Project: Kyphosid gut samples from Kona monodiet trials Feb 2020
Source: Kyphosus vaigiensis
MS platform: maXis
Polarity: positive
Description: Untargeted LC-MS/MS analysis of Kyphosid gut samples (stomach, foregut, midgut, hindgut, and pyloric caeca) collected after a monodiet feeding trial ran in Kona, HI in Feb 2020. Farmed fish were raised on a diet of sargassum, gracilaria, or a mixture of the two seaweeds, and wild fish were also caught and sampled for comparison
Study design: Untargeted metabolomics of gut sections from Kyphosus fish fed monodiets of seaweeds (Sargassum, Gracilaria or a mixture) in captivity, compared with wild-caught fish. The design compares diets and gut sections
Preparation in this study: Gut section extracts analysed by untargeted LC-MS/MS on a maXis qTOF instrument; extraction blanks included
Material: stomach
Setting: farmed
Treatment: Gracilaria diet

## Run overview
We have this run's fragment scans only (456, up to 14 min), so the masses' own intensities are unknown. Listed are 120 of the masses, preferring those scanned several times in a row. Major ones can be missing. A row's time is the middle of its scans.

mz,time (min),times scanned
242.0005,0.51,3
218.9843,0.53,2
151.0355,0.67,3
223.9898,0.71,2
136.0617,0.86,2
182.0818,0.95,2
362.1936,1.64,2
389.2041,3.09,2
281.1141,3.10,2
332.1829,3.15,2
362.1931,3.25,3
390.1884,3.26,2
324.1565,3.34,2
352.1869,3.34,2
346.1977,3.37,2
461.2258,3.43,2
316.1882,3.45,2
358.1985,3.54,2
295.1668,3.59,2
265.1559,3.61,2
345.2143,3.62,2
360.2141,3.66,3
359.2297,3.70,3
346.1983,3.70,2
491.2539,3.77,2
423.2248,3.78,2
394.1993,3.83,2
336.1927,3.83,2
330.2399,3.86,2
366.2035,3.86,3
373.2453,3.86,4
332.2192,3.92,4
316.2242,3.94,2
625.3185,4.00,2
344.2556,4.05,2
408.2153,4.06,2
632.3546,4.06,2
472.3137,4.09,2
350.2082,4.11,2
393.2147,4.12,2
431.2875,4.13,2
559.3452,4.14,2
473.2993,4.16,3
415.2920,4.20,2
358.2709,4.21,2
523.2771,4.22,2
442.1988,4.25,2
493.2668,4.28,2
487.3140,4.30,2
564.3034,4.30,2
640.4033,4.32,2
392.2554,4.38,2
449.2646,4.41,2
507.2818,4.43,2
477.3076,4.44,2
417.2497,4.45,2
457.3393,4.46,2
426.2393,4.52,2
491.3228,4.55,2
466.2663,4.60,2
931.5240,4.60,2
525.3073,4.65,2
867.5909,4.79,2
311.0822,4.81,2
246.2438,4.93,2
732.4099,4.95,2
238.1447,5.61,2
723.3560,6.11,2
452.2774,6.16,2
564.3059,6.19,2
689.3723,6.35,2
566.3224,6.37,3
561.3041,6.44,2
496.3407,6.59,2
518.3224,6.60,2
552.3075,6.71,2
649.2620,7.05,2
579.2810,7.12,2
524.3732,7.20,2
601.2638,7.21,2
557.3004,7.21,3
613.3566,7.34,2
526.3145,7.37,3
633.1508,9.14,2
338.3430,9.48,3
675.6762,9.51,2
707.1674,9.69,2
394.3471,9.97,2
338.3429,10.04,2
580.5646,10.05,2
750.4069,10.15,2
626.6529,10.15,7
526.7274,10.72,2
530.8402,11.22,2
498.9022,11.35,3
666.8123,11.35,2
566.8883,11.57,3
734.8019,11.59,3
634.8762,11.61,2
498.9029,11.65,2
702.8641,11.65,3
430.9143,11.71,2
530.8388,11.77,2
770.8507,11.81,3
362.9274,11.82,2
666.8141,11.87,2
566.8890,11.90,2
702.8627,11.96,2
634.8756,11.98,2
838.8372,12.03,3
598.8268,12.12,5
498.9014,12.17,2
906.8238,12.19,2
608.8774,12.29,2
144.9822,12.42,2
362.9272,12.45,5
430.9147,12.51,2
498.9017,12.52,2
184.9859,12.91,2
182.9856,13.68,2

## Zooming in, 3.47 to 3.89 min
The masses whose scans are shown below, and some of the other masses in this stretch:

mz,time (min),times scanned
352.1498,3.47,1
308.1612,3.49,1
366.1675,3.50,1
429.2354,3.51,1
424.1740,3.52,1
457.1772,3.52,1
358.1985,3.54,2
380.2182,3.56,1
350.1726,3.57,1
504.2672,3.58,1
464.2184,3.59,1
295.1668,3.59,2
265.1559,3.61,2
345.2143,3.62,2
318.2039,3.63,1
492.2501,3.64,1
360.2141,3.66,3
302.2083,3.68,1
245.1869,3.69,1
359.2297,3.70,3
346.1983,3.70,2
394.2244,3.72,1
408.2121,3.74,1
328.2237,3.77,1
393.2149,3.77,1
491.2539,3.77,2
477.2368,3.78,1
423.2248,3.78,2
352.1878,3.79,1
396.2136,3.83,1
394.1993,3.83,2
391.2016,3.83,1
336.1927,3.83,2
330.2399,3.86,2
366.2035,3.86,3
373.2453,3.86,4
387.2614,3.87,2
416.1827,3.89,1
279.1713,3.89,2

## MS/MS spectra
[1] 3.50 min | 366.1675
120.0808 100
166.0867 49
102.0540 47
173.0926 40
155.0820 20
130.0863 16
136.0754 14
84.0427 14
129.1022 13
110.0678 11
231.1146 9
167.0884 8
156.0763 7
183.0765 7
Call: [M+H]+ of C17H23N3O6; a weak lead is Glu-Ala-Phe, CC(NC(=O)C(N)CCC(=O)O)C(=O)NC(Cc1ccccc1)C(=O)O or something close to it.
Peaks: 102.0540: C4H8NO2+ | 130.0863: C6H12NO2+ | 136.0754: C8H10NO+ | 155.0820: C7H11N2O2+ | 156.0763: C6H10N3O2+ | 166.0867: C9H12NO2+ | 173.0926: C7H13N2O3+ | 183.0765: C8H11N2O3+
Chance of each structure for C17H23N3O6 [M+H]+: 0.19 Glu-Ala-Phe, CC(NC(=O)C(N)CCC(=O)O)C(=O)NC(Cc1ccccc1)C(=O)O | 0.09 Ala-Glu-Phe, CC(N)C(=O)NC(CCC(=O)O)C(=O)NC(Cc1ccccc1)C(=O)O | 0.72 something else

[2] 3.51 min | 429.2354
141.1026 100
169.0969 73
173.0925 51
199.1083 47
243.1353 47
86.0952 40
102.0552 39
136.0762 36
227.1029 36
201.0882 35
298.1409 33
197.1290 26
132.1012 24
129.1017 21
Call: Small ions: 141.1026 C7H13N2O+, 136.0762 C8H10NO+, 102.0552 C4H8NO2+. Often a marker: 136.0762 (tyrosine immonium); isomers are possible.

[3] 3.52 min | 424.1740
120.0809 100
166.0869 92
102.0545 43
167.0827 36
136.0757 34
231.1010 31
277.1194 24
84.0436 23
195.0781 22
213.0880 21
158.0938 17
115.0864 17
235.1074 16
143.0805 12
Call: [M+H]+ of C19H25N3O8; a weak lead is Glu-Glu-Phe, NC(CCC(=O)O)C(=O)NC(CCC(=O)O)C(=O)NC(Cc1ccccc1)C(=O)O or something close to it. Class: Polypeptides.
Peaks: 84.0436: C4H6NO+ | 102.0545: C4H8NO2+ | 115.0864: C5H11N2O+ | 136.0757: C8H10NO+ | 143.0805: C6H11N2O2+ | 166.0869: C9H12NO2+ | 195.0781: C12H9N3+• | 213.0880: C9H13N2O4+ | 231.1010: C14H15O3+ | 235.1074: C12H15N2O3+ | 277.1194: C14H17N2O4+

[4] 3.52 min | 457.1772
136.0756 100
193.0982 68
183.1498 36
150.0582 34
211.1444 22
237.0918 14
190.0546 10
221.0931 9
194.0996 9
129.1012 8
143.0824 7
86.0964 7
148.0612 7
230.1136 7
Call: Small ions: 86.0964 C5H12N+.

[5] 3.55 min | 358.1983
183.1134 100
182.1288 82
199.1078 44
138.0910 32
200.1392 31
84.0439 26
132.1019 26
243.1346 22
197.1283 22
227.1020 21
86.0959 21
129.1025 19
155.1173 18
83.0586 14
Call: Ion formula probably C16H28N3O6+. A better scan would help confirm this.
Peaks: 84.0439: C4H6NO+ | 86.0959: C5H12N+ | 132.1019: C6H14NO2+ | 138.0910: C8H12NO+ | 155.1173: C8H15N2O+ | 182.1288: C9H16N3O+ | 183.1134: C9H15N2O2+ | 197.1283: C10H17N2O2+ | 199.1078: C9H15N2O3+ | 200.1392: C9H18N3O2+ | 227.1020: C10H15N2O4+ | 243.1346: C11H19N2O4+
Chance of each structure for C16H27N3O6 [M+H]+: 0.15 Glu-Leu-Pro, CC(C)CC(NC(=O)C(N)CCC(=O)O)C(=O)N1CCCC1C(=O)O | 0.07 Glu-Ile-Pro, CCC(C)C(NC(=O)C(N)CCC(=O)O)C(=O)N1CCCC1C(=O)O | 0.78 something else

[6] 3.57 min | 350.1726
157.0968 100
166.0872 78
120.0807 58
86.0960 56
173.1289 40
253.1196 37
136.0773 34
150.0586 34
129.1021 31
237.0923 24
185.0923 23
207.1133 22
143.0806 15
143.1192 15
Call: Ion formula probably C17H24N3O5+.
Peaks: 86.0960: C5H12N+ | 143.0806: C6H11N2O2+ | 157.0968: C7H13N2O2+ | 166.0872: C9H12NO2+ | 173.1289: C8H17N2O2+ | 185.0923: C8H13N2O3+ | 207.1133: C11H15N2O2+ | 237.0923: C16H13O2+ | 253.1196: C12H17N2O4+ (C5H7NO lost)

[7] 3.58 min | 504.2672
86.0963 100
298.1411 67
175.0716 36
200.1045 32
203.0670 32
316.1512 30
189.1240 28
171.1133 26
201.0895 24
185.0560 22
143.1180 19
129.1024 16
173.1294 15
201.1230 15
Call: Ion formula probably C21H38N5O9+.
Peaks: 86.0963: C5H12N+ | 143.1180: C7H15N2O+ | 171.1133: C8H15N2O2+ | 173.1294: C8H17N2O2+ | 175.0716: C6H11N2O4+ | 185.0560: C7H9N2O4+ | 189.1240: C8H17N2O3+ | 201.1230: C9H17N2O3+ | 203.0670: C7H11N2O5+ | 316.1512: C13H22N3O6+
Chance of each structure for C21H37N5O9 [M+H]+: 0.07 CCC(C)C(N)C(=O)NC(CC(=O)O)C(=O)NC(CC(C)C)C(=O)NCC(=O)NC(CO)C(=O)O | 0.04 CCC(C)C(N)C(=O)NC(CO)C(=O)NC(CC(=O)O)C(=O)NC(C(=O)NC(C)C(=O)O)C(C)C (in silico) | 0.89 something else

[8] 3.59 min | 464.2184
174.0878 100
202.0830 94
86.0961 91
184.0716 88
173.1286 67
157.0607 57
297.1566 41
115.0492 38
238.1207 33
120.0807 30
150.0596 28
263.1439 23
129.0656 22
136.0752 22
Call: Tentative formulas, best first: C26H30N3O5+, score 0.28. Small ions: 129.0656 C5H9N2O2+, 115.0492 C4H7N2O2+, 86.0961 C5H12N+.

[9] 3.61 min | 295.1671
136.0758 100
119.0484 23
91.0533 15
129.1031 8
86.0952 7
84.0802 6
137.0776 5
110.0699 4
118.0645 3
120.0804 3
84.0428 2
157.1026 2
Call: [M+H]+ of C15H22N2O4: H-Tyr-Leu-OH, CC(C)CC(NC(=O)C(N)Cc1ccc(O)cc1)C(=O)O, or an isomer much like it. Class: Carboxylic acids and derivatives.
Peaks: 84.0802: C5H10N+ | 91.0533: C7H7+ | 119.0484: C8H7O+ | 136.0758: C8H10NO+
Chance of each structure for C15H22N2O4 [M+H]+: 0.40 H-Tyr-Leu-OH, CC(C)CC(NC(=O)C(N)Cc1ccc(O)cc1)C(=O)O | 0.09 H-Tyr-Ile-OH, CCC(C)C(NC(=O)C(N)Cc1ccc(O)cc1)C(=O)O | 0.51 something else

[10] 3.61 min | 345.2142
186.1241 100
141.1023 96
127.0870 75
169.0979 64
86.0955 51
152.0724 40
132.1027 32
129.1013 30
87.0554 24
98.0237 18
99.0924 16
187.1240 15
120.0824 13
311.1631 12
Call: C15H29N4O5+; most likely C15H28N4O5 as [M+H]+. No structure assigned.
Peaks: 86.0955: C5H12N+ | 87.0554: C3H7N2O+ | 98.0237: C4H4NO2+ | 99.0924: C5H11N2+ | 127.0870: C6H11N2O+ | 132.1027: C6H14NO2+ | 141.1023: C7H13N2O+ | 169.0979: C8H13N2O2+ | 186.1241: C8H16N3O2+ | 187.1240: C12H15N2+
Chance of each structure for C15H28N4O5 [M+H]+: 0.19 Asn-Val-Leu, CC(C)CC(NC(=O)C(NC(=O)C(N)CC(N)=O)C(C)C)C(=O)O | 0.05 Asn-Val-Ile, CCC(C)C(NC(=O)C(NC(=O)C(N)CC(N)=O)C(C)C)C(=O)O | 0.76 something else

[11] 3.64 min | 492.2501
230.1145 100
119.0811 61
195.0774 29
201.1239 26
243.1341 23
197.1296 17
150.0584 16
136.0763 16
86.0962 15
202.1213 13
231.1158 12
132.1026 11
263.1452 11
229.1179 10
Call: Small ions: 136.0763 C8H10NO+, 132.1026 C6H14NO2+, 119.0811 C4H11N2O2+, 86.0962 C5H12N+. Often a marker: 136.0763 (tyrosine immonium), 86.0962 (leucine or isoleucine immonium); isomers are possible.

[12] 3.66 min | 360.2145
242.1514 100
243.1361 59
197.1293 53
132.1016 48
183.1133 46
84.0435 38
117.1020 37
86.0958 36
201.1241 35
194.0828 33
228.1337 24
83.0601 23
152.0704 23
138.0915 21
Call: C16H30N3O6+; most likely C16H29N3O6 as [M+H]+. No structure assigned. Class: Carboxylic acids and derivatives.
Peaks: 83.0601: C4H7N2+ | 84.0435: C4H6NO+ | 86.0958: C5H12N+ | 117.1020: C5H13N2O+ | 132.1016: C6H14NO2+ | 138.0915: C8H12NO+ | 152.0704: C8H10NO2+ | 183.1133: C9H15N2O2+ | 194.0828: C13H10N2+• | 197.1293: C10H17N2O2+ | 201.1241: C9H17N2O3+ | 228.1337: C10H18N3O3+ | 243.1361: C14H17N3O+•
Chance of each structure for C16H29N3O6 [M+H]+: 0.12 CC(C)CC(NC(=O)C(CCC(N)=O)NC(=O)OC(C)(C)C)C(=O)O (in silico) | 0.04 CCC(C)C(NC(=O)C(CCC(N)=O)NC(=O)OC(C)(C)C)C(=O)O (in silico) | 0.04 Val-Glu-Leu, CC(C)CC(NC(=O)C(CCC(=O)O)NC(=O)C(N)C(C)C)C(=O)O | 0.80 something else

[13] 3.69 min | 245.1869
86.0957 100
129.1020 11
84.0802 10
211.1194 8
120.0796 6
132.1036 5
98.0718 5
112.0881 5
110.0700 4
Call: Likely H-Ile-Leu-OH, CCC(C)C(N)C(=O)NC(CC(C)C)C(=O)O or a close isomer (C12H24N2O3, [M+H]+). Class: Carboxylic acids and derivatives.
Peaks: 84.0802: C5H10N+ | 86.0957: C5H12N+

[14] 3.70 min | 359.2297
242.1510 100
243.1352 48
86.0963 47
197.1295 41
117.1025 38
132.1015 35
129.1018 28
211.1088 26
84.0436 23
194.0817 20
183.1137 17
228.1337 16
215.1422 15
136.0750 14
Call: C16H31N4O5+; most likely C16H30N4O5 as [M+H]+. No structure assigned.
Peaks: 84.0436: C4H6NO+ | 86.0963: C5H12N+ | 117.1025: C5H13N2O+ | 132.1015: C6H14NO2+ | 136.0750: C8H10NO+ | 183.1137: C9H15N2O2+ | 194.0817: C10H12NO3+ | 197.1295: C10H17N2O2+ | 211.1088: C10H15N2O3+ | 228.1337: C10H18N3O3+ | 243.1352: C11H19N2O4+
Chance of each structure for C16H30N4O5 [M+H]+: 0.13 Val-Gln-Leu, CC(C)CC(NC(=O)C(CCC(N)=O)NC(=O)C(N)C(C)C)C(=O)O | 0.06 Val-Gln-Ile, CCC(C)C(NC(=O)C(CCC(N)=O)NC(=O)C(N)C(C)C)C(=O)O | 0.81 something else

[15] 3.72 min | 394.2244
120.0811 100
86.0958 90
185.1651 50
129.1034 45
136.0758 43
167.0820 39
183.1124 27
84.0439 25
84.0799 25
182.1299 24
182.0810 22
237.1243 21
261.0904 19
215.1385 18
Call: Small ions: 86.0958 C5H12N+, 84.0799 C5H10N+, 84.0439 C4H6NO+. Often a marker: 86.0958 (leucine or isoleucine immonium), 84.0799 (lysine or pipecolate immonium), 84.0439 (glutamate or glutamine fragment); isomers are possible.

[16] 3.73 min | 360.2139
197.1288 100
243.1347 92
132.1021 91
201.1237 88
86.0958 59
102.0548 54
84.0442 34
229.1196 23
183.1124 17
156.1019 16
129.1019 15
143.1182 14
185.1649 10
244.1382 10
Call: C16H30N3O6+; most likely C16H29N3O6 as [M+H]+. No structure assigned.
Peaks: 84.0442: C4H6NO+ | 86.0958: C5H12N+ | 102.0548: C4H8NO2+ | 132.1021: C6H14NO2+ | 143.1182: C7H15N2O+ | 156.1019: C8H14NO2+ | 183.1124: C9H15N2O2+ | 185.1649: C10H21N2O+ | 197.1288: C10H17N2O2+ | 201.1237: C9H17N2O3+ | 229.1196: C10H17N2O4+ | 243.1347: C11H19N2O4+
Chance of each structure for C16H29N3O6 [M+H]+: 0.11 Val-Glu-Leu, CC(C)CC(NC(=O)C(CCC(=O)O)NC(=O)C(N)C(C)C)C(=O)O | 0.06 Glu-Leu-Val, CC(C)CC(NC(=O)C(N)CCC(=O)O)C(=O)NC(C(=O)O)C(C)C | 0.06 Val-Glu-Ile, CCC(C)C(NC(=O)C(CCC(=O)O)NC(=O)C(N)C(C)C)C(=O)O | 0.04 Glu-Val-Leu, CC(C)CC(NC(=O)C(NC(=O)C(N)CCC(=O)O)C(C)C)C(=O)O | 0.03 Glu-Ile-Val, CCC(C)C(NC(=O)C(N)CCC(=O)O)C(=O)NC(C(=O)O)C(C)C | 0.70 something else

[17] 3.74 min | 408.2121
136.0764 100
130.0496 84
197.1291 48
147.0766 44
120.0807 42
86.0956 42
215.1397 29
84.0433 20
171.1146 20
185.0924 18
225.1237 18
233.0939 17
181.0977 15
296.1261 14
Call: Small ions: 136.0764 C8H10NO+, 130.0496 C5H8NO3+, 86.0956 C5H12N+. Often a marker: 136.0764 (tyrosine immonium), 86.0956 (leucine or isoleucine immonium); isomers are possible.

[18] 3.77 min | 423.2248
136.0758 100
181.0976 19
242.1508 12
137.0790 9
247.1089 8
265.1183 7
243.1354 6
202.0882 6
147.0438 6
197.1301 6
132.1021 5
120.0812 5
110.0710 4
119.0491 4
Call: [M+H]+ of C20H30N4O6; a weak lead is Tyr-Gln-Leu, CC(C)CC(NC(=O)C(CCC(N)=O)NC(=O)C(N)Cc1ccc(O)cc1)C(=O)O or something close to it. Class: Carboxylic acids and derivatives.
Peaks: 132.1021: C6H14NO2+ | 136.0758: C8H10NO+ | 147.0438: C9H7O2+ | 181.0976: C9H13N2O2+ | 247.1089: C13H15N2O3+ | 265.1183: C13H17N2O4+
Chance of each structure for C20H30N4O6 [M+H]+: 0.34 Tyr-Gln-Leu, CC(C)CC(NC(=O)C(CCC(N)=O)NC(=O)C(N)Cc1ccc(O)cc1)C(=O)O | 0.11 Tyr-Gln-Ile, CCC(C)C(NC(=O)C(CCC(N)=O)NC(=O)C(N)Cc1ccc(O)cc1)C(=O)O | 0.55 something else

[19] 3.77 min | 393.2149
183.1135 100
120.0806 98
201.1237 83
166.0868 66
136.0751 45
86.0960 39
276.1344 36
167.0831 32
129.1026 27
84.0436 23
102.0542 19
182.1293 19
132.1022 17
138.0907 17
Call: [M+H]+ of C19H28N4O5; a weak lead is Val-Gln-Phe, CC(C)C(N)C(=O)NC(CCC(N)=O)C(=O)NC(Cc1ccccc1)C(=O)O or something close to it.
Peaks: 84.0436: C4H6NO+ | 86.0960: C5H12N+ | 102.0542: C4H8NO2+ | 132.1022: C6H14NO2+ | 136.0751: C8H10NO+ | 138.0907: C8H12NO+ | 166.0868: C9H12NO2+ | 182.1293: C9H16N3O+ | 183.1135: C9H15N2O2+ | 201.1237: C9H17N2O3+ | 276.1344: C14H18N3O3+
Chance of each structure for C19H28N4O5 [M+H]+: 0.40 Val-Gln-Phe, CC(C)C(N)C(=O)NC(CCC(N)=O)C(=O)NC(Cc1ccccc1)C(=O)O | 0.04 Gln-Val-Phe, CC(C)C(NC(=O)C(N)CCC(N)=O)C(=O)NC(Cc1ccccc1)C(=O)O | 0.56 something else

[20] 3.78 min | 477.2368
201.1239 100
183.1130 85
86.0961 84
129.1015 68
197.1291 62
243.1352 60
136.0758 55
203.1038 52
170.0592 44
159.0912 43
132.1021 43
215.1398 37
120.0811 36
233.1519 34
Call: Small ions: 159.0912 C10H11N2+, 132.1021 C6H14NO2+, 86.0961 C5H12N+. Often a marker: 159.0912 (tryptophan immonium), 86.0961 (leucine or isoleucine immonium); isomers are possible.

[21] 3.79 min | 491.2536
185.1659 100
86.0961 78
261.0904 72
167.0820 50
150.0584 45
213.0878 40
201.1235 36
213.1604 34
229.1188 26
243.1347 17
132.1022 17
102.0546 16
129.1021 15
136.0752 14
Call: Small ions: 132.1022 C6H14NO2+, 102.0546 C4H8NO2+, 86.0961 C5H12N+. Often a marker: 86.0961 (leucine or isoleucine immonium); isomers are possible.

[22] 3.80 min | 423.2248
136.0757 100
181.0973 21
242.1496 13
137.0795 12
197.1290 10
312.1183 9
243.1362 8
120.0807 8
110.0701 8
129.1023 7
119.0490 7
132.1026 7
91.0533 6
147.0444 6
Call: [M+H]+ of C20H30N4O6; a weak lead is Tyr-Gln-Leu, CC(C)CC(NC(=O)C(CCC(N)=O)NC(=O)C(N)Cc1ccc(O)cc1)C(=O)O or something close to it. Class: Carboxylic acids and derivatives.
Peaks: 91.0533: C7H7+ | 119.0490: C8H7O+ | 132.1026: C6H14NO2+ | 136.0757: C8H10NO+ | 147.0444: C9H7O2+ | 181.0973: C9H13N2O2+ | 197.1290: C10H17N2O2+ | 242.1496: C11H20N3O3+ | 312.1183: C13H18N3O6+
Chance of each structure for C20H30N4O6 [M+H]+: 0.34 Tyr-Gln-Leu, CC(C)CC(NC(=O)C(CCC(N)=O)NC(=O)C(N)Cc1ccc(O)cc1)C(=O)O | 0.11 Tyr-Gln-Ile, CCC(C)C(NC(=O)C(CCC(N)=O)NC(=O)C(N)Cc1ccc(O)cc1)C(=O)O | 0.55 something else

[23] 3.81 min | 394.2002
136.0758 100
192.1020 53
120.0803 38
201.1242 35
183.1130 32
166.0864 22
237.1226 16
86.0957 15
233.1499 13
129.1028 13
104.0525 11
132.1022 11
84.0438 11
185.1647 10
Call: Ion formula probably C19H28N3O6+. A better scan would help confirm this.
Peaks: 84.0438: C4H6NO+ | 86.0957: C5H12N+ | 132.1022: C6H14NO2+ | 136.0758: C8H10NO+ | 166.0864: C9H12NO2+ | 183.1130: C9H15N2O2+ | 185.1647: C10H21N2O+ | 192.1020: C11H14NO2+ | 201.1242: C9H17N2O3+ | 233.1499: C10H21N2O4+ | 237.1226: C12H17N2O3+
Chance of each structure for C19H27N3O6 [M+H]+: 0.18 Leu-Asp-Phe, CC(C)CC(N)C(=O)NC(CC(=O)O)C(=O)NC(Cc1ccccc1)C(=O)O | 0.82 something else

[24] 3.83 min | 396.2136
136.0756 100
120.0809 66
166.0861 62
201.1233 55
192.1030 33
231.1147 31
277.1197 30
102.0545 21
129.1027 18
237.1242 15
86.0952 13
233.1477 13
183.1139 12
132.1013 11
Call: Small ions: 102.0545 C4H8NO2+.

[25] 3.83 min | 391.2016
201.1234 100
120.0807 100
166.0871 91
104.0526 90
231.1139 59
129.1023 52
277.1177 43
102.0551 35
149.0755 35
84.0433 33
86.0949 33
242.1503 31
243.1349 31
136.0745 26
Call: Small ions: 166.0871 C9H12NO2+, 102.0551 C4H8NO2+.

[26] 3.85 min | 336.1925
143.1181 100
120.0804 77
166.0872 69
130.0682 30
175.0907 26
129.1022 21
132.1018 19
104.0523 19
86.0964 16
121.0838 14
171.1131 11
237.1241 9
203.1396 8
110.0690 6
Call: C17H26N3O4+; most likely C17H25N3O4 as [M+H]+. No structure assigned.
Peaks: 86.0964: C5H12N+ | 132.1018: C6H14NO2+ | 143.1181: C7H15N2O+ | 166.0872: C9H12NO2+ | 171.1131: C8H15N2O2+ | 203.1396: C9H19N2O3+ | 237.1241: C12H17N2O3+ (C5H9NO lost)
Chance of each structure for C17H25N3O4 [M+H]+: 0.19 Gly-Leu-Phe, CC(C)CC(NC(=O)CN)C(=O)NC(Cc1ccccc1)C(=O)O | 0.05 Leu-Gly-Phe, CC(C)CC(N)C(=O)NCC(=O)NC(Cc1ccccc1)C(=O)O | 0.04 Val-Ala-Phe, CC(NC(=O)C(N)C(C)C)C(=O)NC(Cc1ccccc1)C(=O)O | 0.72 something else

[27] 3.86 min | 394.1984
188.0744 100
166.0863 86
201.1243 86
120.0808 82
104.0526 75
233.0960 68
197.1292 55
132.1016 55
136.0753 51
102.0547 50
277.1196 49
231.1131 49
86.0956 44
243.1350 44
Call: Ion formula probably C19H28N3O6+.
Peaks: 86.0956: C5H12N+ | 102.0547: C4H8NO2+ | 132.1016: C6H14NO2+ | 136.0753: C8H10NO+ | 166.0863: C9H12NO2+ | 197.1292: C10H17N2O2+ | 201.1243: C9H17N2O3+ | 231.1131: C13H15N2O2+ | 233.0960: C17H13O+ | 243.1350: C11H19N2O4+ | 277.1196: C14H17N2O4+

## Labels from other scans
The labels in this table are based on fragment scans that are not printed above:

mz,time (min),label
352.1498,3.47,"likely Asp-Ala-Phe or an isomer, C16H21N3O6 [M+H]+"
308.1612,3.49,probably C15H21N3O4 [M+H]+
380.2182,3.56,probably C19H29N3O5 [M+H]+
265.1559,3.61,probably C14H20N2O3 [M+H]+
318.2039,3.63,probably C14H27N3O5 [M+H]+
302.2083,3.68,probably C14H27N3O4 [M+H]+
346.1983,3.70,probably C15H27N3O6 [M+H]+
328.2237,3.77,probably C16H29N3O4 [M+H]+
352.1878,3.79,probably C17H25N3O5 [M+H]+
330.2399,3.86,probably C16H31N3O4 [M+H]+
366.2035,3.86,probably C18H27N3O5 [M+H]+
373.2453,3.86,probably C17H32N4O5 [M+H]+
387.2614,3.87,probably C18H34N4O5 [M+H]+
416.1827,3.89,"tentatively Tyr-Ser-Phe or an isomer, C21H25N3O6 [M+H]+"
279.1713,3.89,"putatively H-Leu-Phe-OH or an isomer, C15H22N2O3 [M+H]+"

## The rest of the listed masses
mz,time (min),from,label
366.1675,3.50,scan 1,"tentatively Glu-Ala-Phe or an isomer, C17H23N3O6 [M+H]+"
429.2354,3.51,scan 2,unknown
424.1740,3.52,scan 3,"tentatively Glu-Glu-Phe or an isomer, C19H25N3O8 [M+H]+"
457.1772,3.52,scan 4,unknown
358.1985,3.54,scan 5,tentatively C16H28N3O6+
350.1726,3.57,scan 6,tentatively C17H24N3O5+
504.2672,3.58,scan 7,tentatively C21H38N5O9+
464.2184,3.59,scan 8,unknown
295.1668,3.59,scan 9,"H-Tyr-Leu-OH or an isomer, C15H22N2O4 [M+H]+"
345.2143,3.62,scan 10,probably C15H28N4O5 [M+H]+
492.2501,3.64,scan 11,unknown
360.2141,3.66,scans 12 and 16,probably C16H29N3O6 [M+H]+
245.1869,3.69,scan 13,"likely H-Ile-Leu-OH or an isomer, C12H24N2O3 [M+H]+"
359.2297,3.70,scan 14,probably C16H30N4O5 [M+H]+
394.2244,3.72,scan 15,unknown
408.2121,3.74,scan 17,unknown
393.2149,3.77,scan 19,"tentatively Val-Gln-Phe or an isomer, C19H28N4O5 [M+H]+"
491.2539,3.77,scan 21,unknown
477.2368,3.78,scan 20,unknown
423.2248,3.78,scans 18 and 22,"tentatively Tyr-Gln-Leu or an isomer, C20H30N4O6 [M+H]+"
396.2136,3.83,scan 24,unknown
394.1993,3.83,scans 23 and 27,tentatively C19H28N3O6+
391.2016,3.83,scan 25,unknown
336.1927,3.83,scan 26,probably C17H25N3O4 [M+H]+